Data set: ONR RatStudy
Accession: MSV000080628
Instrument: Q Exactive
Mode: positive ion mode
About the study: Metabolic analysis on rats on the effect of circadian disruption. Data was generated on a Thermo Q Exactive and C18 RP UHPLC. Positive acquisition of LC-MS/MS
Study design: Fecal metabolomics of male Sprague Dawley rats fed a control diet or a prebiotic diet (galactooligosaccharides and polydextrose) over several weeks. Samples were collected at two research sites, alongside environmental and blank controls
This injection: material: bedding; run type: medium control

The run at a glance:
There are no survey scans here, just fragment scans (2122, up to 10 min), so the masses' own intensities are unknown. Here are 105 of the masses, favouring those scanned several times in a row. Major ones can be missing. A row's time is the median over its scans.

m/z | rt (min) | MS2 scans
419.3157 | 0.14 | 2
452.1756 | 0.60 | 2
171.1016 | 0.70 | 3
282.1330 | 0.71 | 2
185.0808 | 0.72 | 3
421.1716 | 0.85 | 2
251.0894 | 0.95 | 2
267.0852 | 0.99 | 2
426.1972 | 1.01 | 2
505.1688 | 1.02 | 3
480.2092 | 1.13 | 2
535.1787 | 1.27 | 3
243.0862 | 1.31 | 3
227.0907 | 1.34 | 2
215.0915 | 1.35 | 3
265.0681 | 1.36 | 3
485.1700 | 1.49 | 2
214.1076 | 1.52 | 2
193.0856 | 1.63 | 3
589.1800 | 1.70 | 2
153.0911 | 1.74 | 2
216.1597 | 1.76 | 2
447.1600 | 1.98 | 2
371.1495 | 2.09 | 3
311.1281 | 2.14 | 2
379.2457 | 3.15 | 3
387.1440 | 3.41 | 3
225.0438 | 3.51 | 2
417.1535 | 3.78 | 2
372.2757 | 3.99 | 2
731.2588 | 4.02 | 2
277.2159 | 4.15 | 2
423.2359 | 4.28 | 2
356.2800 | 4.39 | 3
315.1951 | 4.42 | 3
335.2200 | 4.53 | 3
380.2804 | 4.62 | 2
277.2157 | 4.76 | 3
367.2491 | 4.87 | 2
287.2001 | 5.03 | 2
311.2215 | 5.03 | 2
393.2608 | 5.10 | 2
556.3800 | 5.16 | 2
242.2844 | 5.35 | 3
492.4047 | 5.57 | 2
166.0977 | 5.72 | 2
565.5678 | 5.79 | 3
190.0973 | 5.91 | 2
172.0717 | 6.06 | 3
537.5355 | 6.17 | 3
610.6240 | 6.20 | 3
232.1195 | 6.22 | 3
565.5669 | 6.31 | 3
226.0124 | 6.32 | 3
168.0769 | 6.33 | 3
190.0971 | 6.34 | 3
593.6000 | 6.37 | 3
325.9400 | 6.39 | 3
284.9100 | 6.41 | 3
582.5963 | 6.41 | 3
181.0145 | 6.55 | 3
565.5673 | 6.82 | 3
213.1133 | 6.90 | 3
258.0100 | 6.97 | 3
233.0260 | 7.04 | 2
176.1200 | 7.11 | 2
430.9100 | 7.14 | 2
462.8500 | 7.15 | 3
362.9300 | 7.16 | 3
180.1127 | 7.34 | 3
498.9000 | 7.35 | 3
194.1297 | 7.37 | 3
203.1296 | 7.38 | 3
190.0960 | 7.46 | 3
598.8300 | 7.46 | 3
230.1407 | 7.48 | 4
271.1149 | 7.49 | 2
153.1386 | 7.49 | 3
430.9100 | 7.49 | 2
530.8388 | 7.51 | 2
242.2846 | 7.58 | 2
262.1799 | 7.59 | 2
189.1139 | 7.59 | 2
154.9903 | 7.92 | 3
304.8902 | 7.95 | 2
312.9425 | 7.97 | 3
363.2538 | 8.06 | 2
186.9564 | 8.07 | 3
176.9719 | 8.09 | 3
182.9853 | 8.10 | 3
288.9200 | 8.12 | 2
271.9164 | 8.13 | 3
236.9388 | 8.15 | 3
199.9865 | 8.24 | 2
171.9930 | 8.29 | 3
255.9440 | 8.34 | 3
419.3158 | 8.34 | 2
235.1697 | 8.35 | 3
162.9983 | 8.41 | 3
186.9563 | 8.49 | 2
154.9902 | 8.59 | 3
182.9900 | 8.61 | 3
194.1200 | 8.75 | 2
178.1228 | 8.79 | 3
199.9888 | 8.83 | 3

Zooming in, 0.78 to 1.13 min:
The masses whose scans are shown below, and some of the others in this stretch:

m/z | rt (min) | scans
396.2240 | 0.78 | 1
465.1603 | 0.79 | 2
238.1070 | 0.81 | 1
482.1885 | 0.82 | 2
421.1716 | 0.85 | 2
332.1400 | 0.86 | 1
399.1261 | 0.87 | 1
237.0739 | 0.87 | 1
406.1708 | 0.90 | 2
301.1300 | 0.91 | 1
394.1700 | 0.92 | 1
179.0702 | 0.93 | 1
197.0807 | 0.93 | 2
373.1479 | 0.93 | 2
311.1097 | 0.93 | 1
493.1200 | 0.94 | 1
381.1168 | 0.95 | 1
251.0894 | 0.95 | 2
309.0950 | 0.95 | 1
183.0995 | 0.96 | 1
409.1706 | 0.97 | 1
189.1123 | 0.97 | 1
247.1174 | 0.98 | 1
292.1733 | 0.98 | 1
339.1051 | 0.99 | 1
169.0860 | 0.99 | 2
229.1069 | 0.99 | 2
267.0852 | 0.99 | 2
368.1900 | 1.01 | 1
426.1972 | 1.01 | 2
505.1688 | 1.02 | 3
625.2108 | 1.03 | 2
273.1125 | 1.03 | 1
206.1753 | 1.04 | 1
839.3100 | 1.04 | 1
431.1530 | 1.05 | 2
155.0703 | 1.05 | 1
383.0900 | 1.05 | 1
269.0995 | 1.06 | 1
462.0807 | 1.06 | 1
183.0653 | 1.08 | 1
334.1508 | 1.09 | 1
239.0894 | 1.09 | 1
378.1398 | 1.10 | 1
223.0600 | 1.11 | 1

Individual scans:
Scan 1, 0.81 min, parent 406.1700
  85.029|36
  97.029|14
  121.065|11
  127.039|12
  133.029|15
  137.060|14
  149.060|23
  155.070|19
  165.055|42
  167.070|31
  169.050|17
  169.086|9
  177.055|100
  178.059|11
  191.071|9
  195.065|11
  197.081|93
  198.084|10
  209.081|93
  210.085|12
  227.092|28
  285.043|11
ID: Likely formula C17H24O10 ([M+NH4]+, ion C17H28NO10+). Confidence 0.98.
Chance of each structure for C17H24O10 [M+NH4]+:
- COc1cc(C2OC3C(OC2CO)OC(CO)C(O)C3O)cc(OC)c1O: 0.06
- COc1ccc(C2OC3C(OC2CO)OC(CO)C(O)C3O)c(OC)c1O: 0.06
- something else: 0.88
Assigned peaks:
- 227.092: C11H15O5+
- 209.081: C11H13O4+
- 197.081: C10H13O4+
- 195.065: C10H11O4+
- 191.071: C11H11O3+
- 177.055: C10H9O3+
- 169.086: C9H13O3+
- 169.050: C8H9O4+
- 167.070: C9H11O3+
- 165.055: C9H9O3+
- 155.070: C8H11O3+
- 149.060: C9H9O2+
- 137.060: C8H9O2+
- 133.029: C8H5O2+
- 127.039: C6H7O3+
- 121.065: C8H9O+
- 97.029: C5H5O2+
- 85.029: C4H5O2+

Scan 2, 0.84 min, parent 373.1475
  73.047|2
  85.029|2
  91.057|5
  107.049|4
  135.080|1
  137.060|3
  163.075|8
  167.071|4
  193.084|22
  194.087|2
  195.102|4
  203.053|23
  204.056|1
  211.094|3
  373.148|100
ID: Ion formula probably C15H26NaO9+. Confidence 0.51.
Assigned peaks:
- 373.148: C15H26NaO9+ (precursor)
- 211.094: C9H16NaO4+
- 203.053: C6H12NaO6+
- 195.102: C11H15O3+
- 193.084: C9H14NaO3+
- 167.071: C9H11O3+
- 163.075: C10H11O2+
- 137.060: C8H9O2+
- 135.080: C9H11O+
- 107.049: C7H7O+
- 85.029: C4H5O2+

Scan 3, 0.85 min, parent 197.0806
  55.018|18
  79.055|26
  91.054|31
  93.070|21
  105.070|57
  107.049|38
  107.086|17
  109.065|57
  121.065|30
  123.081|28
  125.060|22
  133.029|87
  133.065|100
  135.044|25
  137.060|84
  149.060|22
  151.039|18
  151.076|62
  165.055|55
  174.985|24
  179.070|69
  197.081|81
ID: The ion is best explained as C10H13O4+.
Assigned peaks:
- 197.081: C10H13O4+ (precursor)
- 179.070: C10H11O3+ (H2O lost)
- 165.055: C9H9O3+ (CH4O lost)
- 151.076: C9H11O2+ (CH2O2 lost)
- 151.039: C8H7O3+ (C2H6O lost)
- 149.060: C9H9O2+ (CH4O2 lost)
- 137.060: C8H9O2+ (C2H4O2 lost)
- 135.044: C8H7O2+ (C2H6O2 lost)
- 133.065: C9H9O+ (CH2O2 + H2O lost)
- 133.029: C8H5O2+
- 125.060: C7H9O2+ (C3H4O2 lost)
- 123.081: C8H11O+ (C2H2O3 lost)
- 121.065: C8H9O+ (C2H4O3 lost)
- 109.065: C7H9O+ (C3H4O3 lost)
- 107.086: C8H11+ (C2H2O4 lost)
- 107.049: C7H7O+ (C3H6O3 lost)
- 105.070: C8H9+ (C2H4O4 lost)
- 93.070: C7H9+
- 91.054: C7H7+
- 79.055: C6H7+
- 55.018: C3H3O+

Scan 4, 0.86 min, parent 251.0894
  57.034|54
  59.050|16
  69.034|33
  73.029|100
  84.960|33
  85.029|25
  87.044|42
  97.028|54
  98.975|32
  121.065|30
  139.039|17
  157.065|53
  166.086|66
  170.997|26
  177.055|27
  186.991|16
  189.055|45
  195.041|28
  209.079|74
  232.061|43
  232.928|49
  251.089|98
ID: Likely formula C11H16O5 ([M+Na]+, ion C11H16NaO5+). Another ion of the same compound would help confirm this. Confidence 0.89.
Assigned peaks:
- 251.089: C11H16NaO5+ (precursor)
- 209.079: C9H14NaO4+ (C2H2O lost)
- 177.055: C10H9O3+
- 157.065: C11H9O+
- 139.039: C7H7O3+
- 121.065: C8H9O+
- 97.028: C5H5O2+
- 87.044: C4H7O2+
- 85.029: C4H5O2+
- 73.029: C3H5O2+
- 69.034: C4H5O+
- 59.050: C3H7O+
- 57.034: C3H5O+

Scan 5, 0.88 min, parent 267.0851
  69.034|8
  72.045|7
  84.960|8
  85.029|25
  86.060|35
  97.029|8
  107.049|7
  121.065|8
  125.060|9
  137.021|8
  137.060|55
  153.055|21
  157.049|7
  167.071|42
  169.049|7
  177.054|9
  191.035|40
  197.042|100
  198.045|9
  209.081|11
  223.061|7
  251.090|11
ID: Fragments with one fitting formula: 153.055 C8H9O3+, 125.060 C7H9O2+, 121.065 C8H9O+, 97.029 C5H5O2+, 86.060 C4H8NO+, 85.029 C4H5O2+, 72.045 C3H6NO+, 69.034 C4H5O+.

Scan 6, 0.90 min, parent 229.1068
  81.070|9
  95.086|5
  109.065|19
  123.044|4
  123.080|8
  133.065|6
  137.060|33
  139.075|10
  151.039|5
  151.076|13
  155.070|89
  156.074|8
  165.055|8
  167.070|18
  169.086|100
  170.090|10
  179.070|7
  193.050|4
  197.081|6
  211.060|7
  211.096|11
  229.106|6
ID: Elutes with scan 4, and together they fit one molecule, C11H16O5, as [M+Na]+ there and [M+H]+ here. The ion is then C11H17O5+.
Assigned peaks:
- 229.106: C11H17O5+ (precursor)
- 211.096: C11H15O4+ (H2O lost)
- 197.081: C10H13O4+ (CH4O lost)
- 179.070: C10H11O3+
- 169.086: C9H13O3+ (C2H4O2 lost)
- 167.070: C9H11O3+ (C2H6O2 lost)
- 165.055: C9H9O3+
- 155.070: C8H11O3+ (C3H6O2 lost)
- 151.076: C9H11O2+ (C2H6O3 lost)
- 151.039: C8H7O3+
- 139.075: C8H11O2+ (C3H6O3 lost)
- 137.060: C8H9O2+ (C3H8O3 lost)
- 133.065: C9H9O+
- 123.080: C8H11O+
- 123.044: C7H7O2+
- 109.065: C7H9O+
- 95.086: C7H11+
- 81.070: C6H9+

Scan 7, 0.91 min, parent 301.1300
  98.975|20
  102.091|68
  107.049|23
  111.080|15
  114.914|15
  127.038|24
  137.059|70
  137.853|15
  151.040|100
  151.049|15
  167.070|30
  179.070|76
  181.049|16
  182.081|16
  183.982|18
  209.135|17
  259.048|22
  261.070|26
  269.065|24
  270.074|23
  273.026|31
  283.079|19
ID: Tentative formulas, best first: C15H17N4O3+, score 0.61. If right, neutral C15H16N4O3, [M+H]+. Assuming C15H17N4O3+: peaks explained: 182.081 C9H12NO3+, 179.070 C10H11O3+, 167.070 C9H11O3+, 151.040 C8H7O3+, 137.059 C8H9O2+, 127.038 C6H7O3+, 111.080 C7H11O+, 107.049 C7H7O+, 102.091 C5H12NO+.

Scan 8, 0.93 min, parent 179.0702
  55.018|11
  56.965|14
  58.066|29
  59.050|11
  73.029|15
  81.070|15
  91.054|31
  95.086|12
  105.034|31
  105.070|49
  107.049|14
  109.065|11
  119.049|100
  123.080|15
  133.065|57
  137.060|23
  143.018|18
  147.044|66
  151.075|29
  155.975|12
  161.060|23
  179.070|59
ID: Composition C10H11O3+; not identified further. Confidence 1.00.
Assigned peaks:
- 179.070: C10H11O3+ (precursor)
- 161.060: C10H9O2+ (H2O lost)
- 151.075: C9H11O2+ (CO lost)
- 147.044: C9H7O2+ (CH4O lost)
- 137.060: C8H9O2+ (C2H2O lost)
- 133.065: C9H9O+ (CH2O2 lost)
- 123.080: C8H11O+ (C2O2 lost)
- 119.049: C8H7O+ (C2H4O2 lost)
- 109.065: C7H9O+ (C3H2O2 lost)
- 107.049: C7H7O+ (C3H4O2 lost)
- 105.070: C8H9+ (C2H2O3 lost)
- 105.034: C7H5O+ (C3H6O2 lost)
- 95.086: C7H11+ (C3O3 lost)
- 91.054: C7H7+ (C3H4O3 lost)
- 81.070: C6H9+ (C4H2O3 lost)
- 73.029: C3H5O2+
- 59.050: C3H7O+
- 55.018: C3H3O+

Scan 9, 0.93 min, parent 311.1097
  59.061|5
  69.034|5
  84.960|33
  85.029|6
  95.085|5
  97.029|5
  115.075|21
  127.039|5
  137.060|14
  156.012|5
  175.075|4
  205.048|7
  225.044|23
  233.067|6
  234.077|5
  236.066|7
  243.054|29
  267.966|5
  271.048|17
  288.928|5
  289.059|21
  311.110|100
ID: Fragments with one fitting formula: 97.029 C5H5O2+, 95.085 C7H11+, 85.029 C4H5O2+, 69.034 C4H5O+, 59.061 C2H7N2+.

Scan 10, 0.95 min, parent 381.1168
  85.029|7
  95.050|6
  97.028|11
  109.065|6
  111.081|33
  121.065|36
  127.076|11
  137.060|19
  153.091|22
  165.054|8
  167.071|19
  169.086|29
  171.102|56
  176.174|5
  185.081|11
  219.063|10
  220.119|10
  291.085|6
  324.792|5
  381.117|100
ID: Ion formula probably C16H22NaO9+. Confidence 0.51.
Assigned peaks:
- 381.117: C16H22NaO9+ (precursor)
- 291.085: C13H16NaO6+ (C3H6O3 lost)
- 219.063: C10H12NaO4+
- 185.081: C9H13O4+
- 171.102: C9H15O3+
- 169.086: C9H13O3+
- 167.071: C9H11O3+
- 165.054: C9H9O3+
- 153.091: C9H13O2+
- 137.060: C8H9O2+
- 127.076: C7H11O2+
- 121.065: C8H9O+
- 111.081: C7H11O+
- 109.065: C7H9O+
- 97.028: C5H5O2+
- 95.050: C6H7O+
- 85.029: C4H5O2+

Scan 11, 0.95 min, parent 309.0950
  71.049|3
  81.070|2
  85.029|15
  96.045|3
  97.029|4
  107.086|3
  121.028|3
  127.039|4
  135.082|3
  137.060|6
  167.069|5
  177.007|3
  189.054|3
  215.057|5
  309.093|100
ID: Ion formula probably C13H18NaO7+. Confidence 0.68.
Assigned peaks:
- 309.093: C13H18NaO7+ (precursor)
- 189.054: C11H9O3+
- 167.069: C9H11O3+
- 137.060: C8H9O2+
- 127.039: C6H7O3+
- 121.028: C7H5O2+
- 107.086: C8H11+
- 97.029: C5H5O2+
- 85.029: C4H5O2+
- 81.070: C6H9+
- 71.049: C4H7O+

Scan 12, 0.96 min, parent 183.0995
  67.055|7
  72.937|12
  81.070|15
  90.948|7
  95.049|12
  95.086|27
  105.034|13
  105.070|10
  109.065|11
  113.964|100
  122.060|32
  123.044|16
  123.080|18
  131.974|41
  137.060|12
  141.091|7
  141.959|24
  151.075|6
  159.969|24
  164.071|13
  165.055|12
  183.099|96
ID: Ion formula probably C6H11N6O+. The call may need more than this one scan. Much of the strong signal is not assigned to this ion.

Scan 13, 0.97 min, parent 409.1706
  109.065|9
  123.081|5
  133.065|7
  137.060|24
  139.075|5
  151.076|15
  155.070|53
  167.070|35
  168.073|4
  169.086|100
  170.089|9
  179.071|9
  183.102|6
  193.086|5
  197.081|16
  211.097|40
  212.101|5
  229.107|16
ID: Likely formula C17H28O11 ([M+H]+, ion C17H29O11+). Confidence 0.97.
Assigned peaks:
- 229.107: C11H17O5+
- 211.097: C11H15O4+
- 197.081: C10H13O4+
- 193.086: C11H13O3+
- 183.102: C10H15O3+
- 179.071: C10H11O3+
- 169.086: C9H13O3+
- 167.070: C9H11O3+
- 155.070: C8H11O3+
- 151.076: C9H11O2+
- 139.075: C8H11O2+
- 137.060: C8H9O2+
- 133.065: C9H9O+
- 123.081: C8H11O+
- 109.065: C7H9O+

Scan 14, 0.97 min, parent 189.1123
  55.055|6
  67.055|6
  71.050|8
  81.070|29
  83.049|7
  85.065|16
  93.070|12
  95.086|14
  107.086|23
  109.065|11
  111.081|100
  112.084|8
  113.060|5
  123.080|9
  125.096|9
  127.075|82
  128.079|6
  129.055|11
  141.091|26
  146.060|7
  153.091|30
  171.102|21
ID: Composition C9H17O4+; not identified further. Confidence 0.99.
Assigned peaks:
- 171.102: C9H15O3+ (H2O lost)
- 153.091: C9H13O2+ (2 H2O lost)
- 141.091: C8H13O2+ (CH4O2 lost)
- 129.055: C6H9O3+ (C3H8O lost)
- 127.075: C7H11O2+ (C2H6O2 lost)
- 125.096: C8H13O+ (CH2O2 + H2O lost)
- 123.080: C8H11O+
- 113.060: C6H9O2+ (C3H8O2 lost)
- 111.081: C7H11O+ (C2H6O3 lost)
- 109.065: C7H9O+
- 107.086: C8H11+
- 95.086: C7H11+ (C2H6O4 lost)
- 93.070: C7H9+
- 85.065: C5H9O+
- 83.049: C5H7O+
- 81.070: C6H9+
- 71.050: C4H7O+
- 67.055: C5H7+
- 55.055: C4H7+

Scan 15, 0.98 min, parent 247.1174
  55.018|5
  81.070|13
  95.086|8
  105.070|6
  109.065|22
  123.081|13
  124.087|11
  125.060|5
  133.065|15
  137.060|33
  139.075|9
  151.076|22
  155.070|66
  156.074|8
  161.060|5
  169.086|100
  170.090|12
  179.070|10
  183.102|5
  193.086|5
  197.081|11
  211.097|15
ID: Likely formula C11H18O6 ([M+H]+, ion C11H19O6+). Confidence 0.96.
Assigned peaks:
- 211.097: C11H15O4+ (2 H2O lost)
- 197.081: C10H13O4+
- 193.086: C11H13O3+ (3 H2O lost)
- 183.102: C10H15O3+ (CH2O2 + H2O lost)
- 179.070: C10H11O3+
- 169.086: C9H13O3+ (C2H6O3 lost)
- 161.060: C10H9O2+
- 155.070: C8H11O3+ (C3H8O3 lost)
- 151.076: C9H11O2+
- 139.075: C8H11O2+
- 137.060: C8H9O2+
- 133.065: C9H9O+
- 125.060: C7H9O2+
- 123.081: C8H11O+
- 109.065: C7H9O+
- 105.070: C8H9+
- 95.086: C7H11+
- 81.070: C6H9+
- 55.018: C3H3O+

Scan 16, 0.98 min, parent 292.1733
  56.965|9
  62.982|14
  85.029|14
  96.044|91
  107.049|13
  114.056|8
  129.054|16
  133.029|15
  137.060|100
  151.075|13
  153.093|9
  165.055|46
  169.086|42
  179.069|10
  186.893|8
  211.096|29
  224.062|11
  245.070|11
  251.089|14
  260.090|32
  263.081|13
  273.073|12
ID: Ion formula probably C12H23N5NaO2+. Another ion of the same compound would help confirm this. Confidence 0.71.
Assigned peaks:
- 151.075: C9H11O2+
- 137.060: C8H9O2+
- 133.029: C8H5O2+
- 129.054: C7H8NNa+•
- 114.056: C5H8NO2+
- 107.049: C7H7O+
- 96.044: C5H6NO+
- 85.029: C4H5O2+

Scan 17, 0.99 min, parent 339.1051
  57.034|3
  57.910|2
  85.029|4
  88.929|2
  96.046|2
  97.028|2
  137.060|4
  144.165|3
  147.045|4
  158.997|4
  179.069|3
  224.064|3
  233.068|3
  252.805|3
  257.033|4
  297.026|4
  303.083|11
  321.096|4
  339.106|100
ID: Ion formula probably C14H20NaO8+. Confidence 0.80.
Assigned peaks:
- 339.106: C14H20NaO8+ (precursor)
- 321.096: C14H18NaO7+ (H2O lost)
- 179.069: C8H12NaO3+
- 147.045: C9H7O2+
- 137.060: C8H9O2+
- 97.028: C5H5O2+
- 85.029: C4H5O2+
- 57.034: C3H5O+

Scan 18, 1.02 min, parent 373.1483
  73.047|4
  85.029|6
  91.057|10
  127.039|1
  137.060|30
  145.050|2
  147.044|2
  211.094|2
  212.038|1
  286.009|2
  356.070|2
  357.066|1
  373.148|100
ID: Likely formula C17H24O9 ([M+H]+, ion C17H25O9+). Confidence 0.77.
Assigned peaks:
- 373.148: C17H25O9+ (precursor)
- 147.044: C9H7O2+
- 145.050: C6H9O4+
- 137.060: C8H9O2+
- 127.039: C6H7O3+
- 85.029: C4H5O2+

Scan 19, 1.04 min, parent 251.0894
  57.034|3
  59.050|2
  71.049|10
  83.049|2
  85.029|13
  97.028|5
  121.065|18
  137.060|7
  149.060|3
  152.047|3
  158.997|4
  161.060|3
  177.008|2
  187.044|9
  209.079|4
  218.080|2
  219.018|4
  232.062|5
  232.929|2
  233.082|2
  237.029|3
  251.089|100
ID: Likely formula C11H16O5 ([M+Na]+, ion C11H16NaO5+). Another ion of the same compound would help confirm this. Confidence 0.90.
Assigned peaks:
- 251.089: C11H16NaO5+ (precursor)
- 209.079: C9H14NaO4+ (C2H2O lost)
- 161.060: C10H9O2+
- 152.047: C8H8O3+•
- 149.060: C9H9O2+
- 137.060: C8H9O2+
- 121.065: C8H9O+
- 97.028: C5H5O2+
- 85.029: C4H5O2+
- 83.049: C5H7O+
- 71.049: C4H7O+
- 59.050: C3H7O+
- 57.034: C3H5O+

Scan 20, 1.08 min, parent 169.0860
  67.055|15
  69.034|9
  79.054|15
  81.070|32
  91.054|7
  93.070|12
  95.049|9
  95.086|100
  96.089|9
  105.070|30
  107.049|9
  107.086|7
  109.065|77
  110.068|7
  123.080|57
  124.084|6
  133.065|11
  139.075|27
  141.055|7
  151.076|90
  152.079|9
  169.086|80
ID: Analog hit: Terrein | CCCC1CC(=O)C(=O)C1=O | [M+H]+ | delta +14.0157 | +CH2. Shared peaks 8, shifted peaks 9. Formula C9H12O3, [M+H]+. The formula is firmer than the structure.
Assigned peaks:
- 169.086: C9H13O3+ (precursor)
- 151.076: C9H11O2+ (H2O lost)
- 133.065: C9H9O+ (2 H2O lost)
- 123.080: C8H11O+ (CH2O2 lost)
- 109.065: C7H9O+ (C2H4O2 lost)
- 107.086: C8H11+ (CH2O3 lost)
- 107.049: C7H7O+ (C2H6O2 lost)
- 105.070: C8H9+ (CH2O2 + H2O lost)
- 95.086: C7H11+ (C2H2O3 lost)
- 95.049: C6H7O+ (C3H6O2 lost)
- 93.070: C7H9+ (C2H4O3 lost)
- 91.054: C7H7+ (C2H6O3 lost)
- 81.070: C6H9+ (C3H4O3 lost)
- 79.054: C6H7+ (C3H6O3 lost)
- 69.034: C4H5O+
- 67.055: C5H7+

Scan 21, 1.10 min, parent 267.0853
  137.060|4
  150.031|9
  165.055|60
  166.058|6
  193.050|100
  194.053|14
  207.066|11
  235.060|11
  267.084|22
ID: Likely formula C13H14O6 ([M+H]+, ion C13H15O6+). Confidence 0.73.
Chance of each structure for C13H14O6 [M+H]+:
- COC(=O)CC1OC(=O)c2c(OC)cc(OC)cc21: 0.08
- COC(=O)CC1OC(=O)c2c1ccc(OC)c2OC (in silico): 0.06
- something else: 0.86
Assigned peaks:
- 267.084: C13H15O6+ (precursor)
- 235.060: C12H11O5+ (CH4O lost)
- 207.066: C11H11O4+ (C2H4O2 lost)
- 193.050: C10H9O4+ (C3H6O2 lost)
- 165.055: C9H9O3+
- 137.060: C8H9O2+

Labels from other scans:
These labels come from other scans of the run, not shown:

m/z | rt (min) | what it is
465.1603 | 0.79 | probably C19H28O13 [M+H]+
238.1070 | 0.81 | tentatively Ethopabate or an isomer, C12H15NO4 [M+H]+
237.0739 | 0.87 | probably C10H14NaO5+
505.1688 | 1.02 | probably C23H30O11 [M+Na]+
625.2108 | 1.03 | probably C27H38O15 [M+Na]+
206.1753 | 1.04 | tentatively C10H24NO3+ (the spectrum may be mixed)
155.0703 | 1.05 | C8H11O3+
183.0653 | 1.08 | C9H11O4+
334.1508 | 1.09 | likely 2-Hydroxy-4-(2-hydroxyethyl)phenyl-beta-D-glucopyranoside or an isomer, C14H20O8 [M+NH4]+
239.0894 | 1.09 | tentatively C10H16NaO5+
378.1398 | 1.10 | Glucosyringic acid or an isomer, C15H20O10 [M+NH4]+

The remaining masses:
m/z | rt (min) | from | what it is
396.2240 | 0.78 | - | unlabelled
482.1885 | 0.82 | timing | probably [M+NH4]+ of the molecule that gives 465.1603 (C19H28O13)
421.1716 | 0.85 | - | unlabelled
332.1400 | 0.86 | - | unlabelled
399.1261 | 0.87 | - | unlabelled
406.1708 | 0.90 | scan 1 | probably C17H24O10 [M+NH4]+
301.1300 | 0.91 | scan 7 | unlabelled
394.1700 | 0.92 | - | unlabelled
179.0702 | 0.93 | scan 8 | C10H11O3+
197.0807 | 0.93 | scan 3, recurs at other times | C10H13O4+ (perhaps background, or a peak's tail)
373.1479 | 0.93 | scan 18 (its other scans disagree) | probably C17H24O9 [M+H]+
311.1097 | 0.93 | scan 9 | unlabelled
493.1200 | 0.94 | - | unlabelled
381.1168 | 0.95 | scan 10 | tentatively C16H22NaO9+
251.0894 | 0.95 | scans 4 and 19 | probably C11H16O5 [M+Na]+
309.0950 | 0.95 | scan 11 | tentatively C13H18NaO7+
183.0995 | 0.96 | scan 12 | tentatively C6H11N6O+ (the spectrum may be mixed)
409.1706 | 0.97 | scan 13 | probably C17H28O11 [M+H]+
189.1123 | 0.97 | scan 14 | C9H17O4+
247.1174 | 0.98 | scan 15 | probably C11H18O6 [M+H]+
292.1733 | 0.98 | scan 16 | tentatively C12H23N5NaO2+
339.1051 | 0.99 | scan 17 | tentatively C14H20NaO8+
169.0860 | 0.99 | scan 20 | probably C9H12O3 [M+H]+
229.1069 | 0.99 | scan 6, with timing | probably [M+H-H2O]+ of the molecule that gives 247.1174 (C11H18O6)
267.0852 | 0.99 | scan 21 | probably C13H14O6 [M+H]+
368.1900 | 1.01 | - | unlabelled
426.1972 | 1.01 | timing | probably [M+NH4]+ of the molecule that gives 409.1706 (C17H28O11)
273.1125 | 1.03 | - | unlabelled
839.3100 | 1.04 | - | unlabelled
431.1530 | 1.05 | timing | probably [M+Na]+ of the molecule that gives 409.1706 (C17H28O11)
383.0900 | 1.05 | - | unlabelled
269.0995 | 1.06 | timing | probably [M+Na]+ of the molecule that gives 247.1174 (C11H18O6)
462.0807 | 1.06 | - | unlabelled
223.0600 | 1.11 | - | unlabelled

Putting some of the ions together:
- At 0.79 min, 2 masses probably come from one molecule, C19H28O13: 465.1603 [M+H]+ and 482.1885 [M+NH4]+.
- At 0.97 min, 3 masses probably come from one molecule, C17H28O11: 409.1706 [M+H]+, 431.1530 [M+Na]+ and 426.1972 [M+NH4]+.
- At 0.98 min, 3 masses probably come from one molecule, C11H18O6: 247.1174 [M+H]+, 269.0995 [M+Na]+ and 229.1069 [M+H-H2O]+.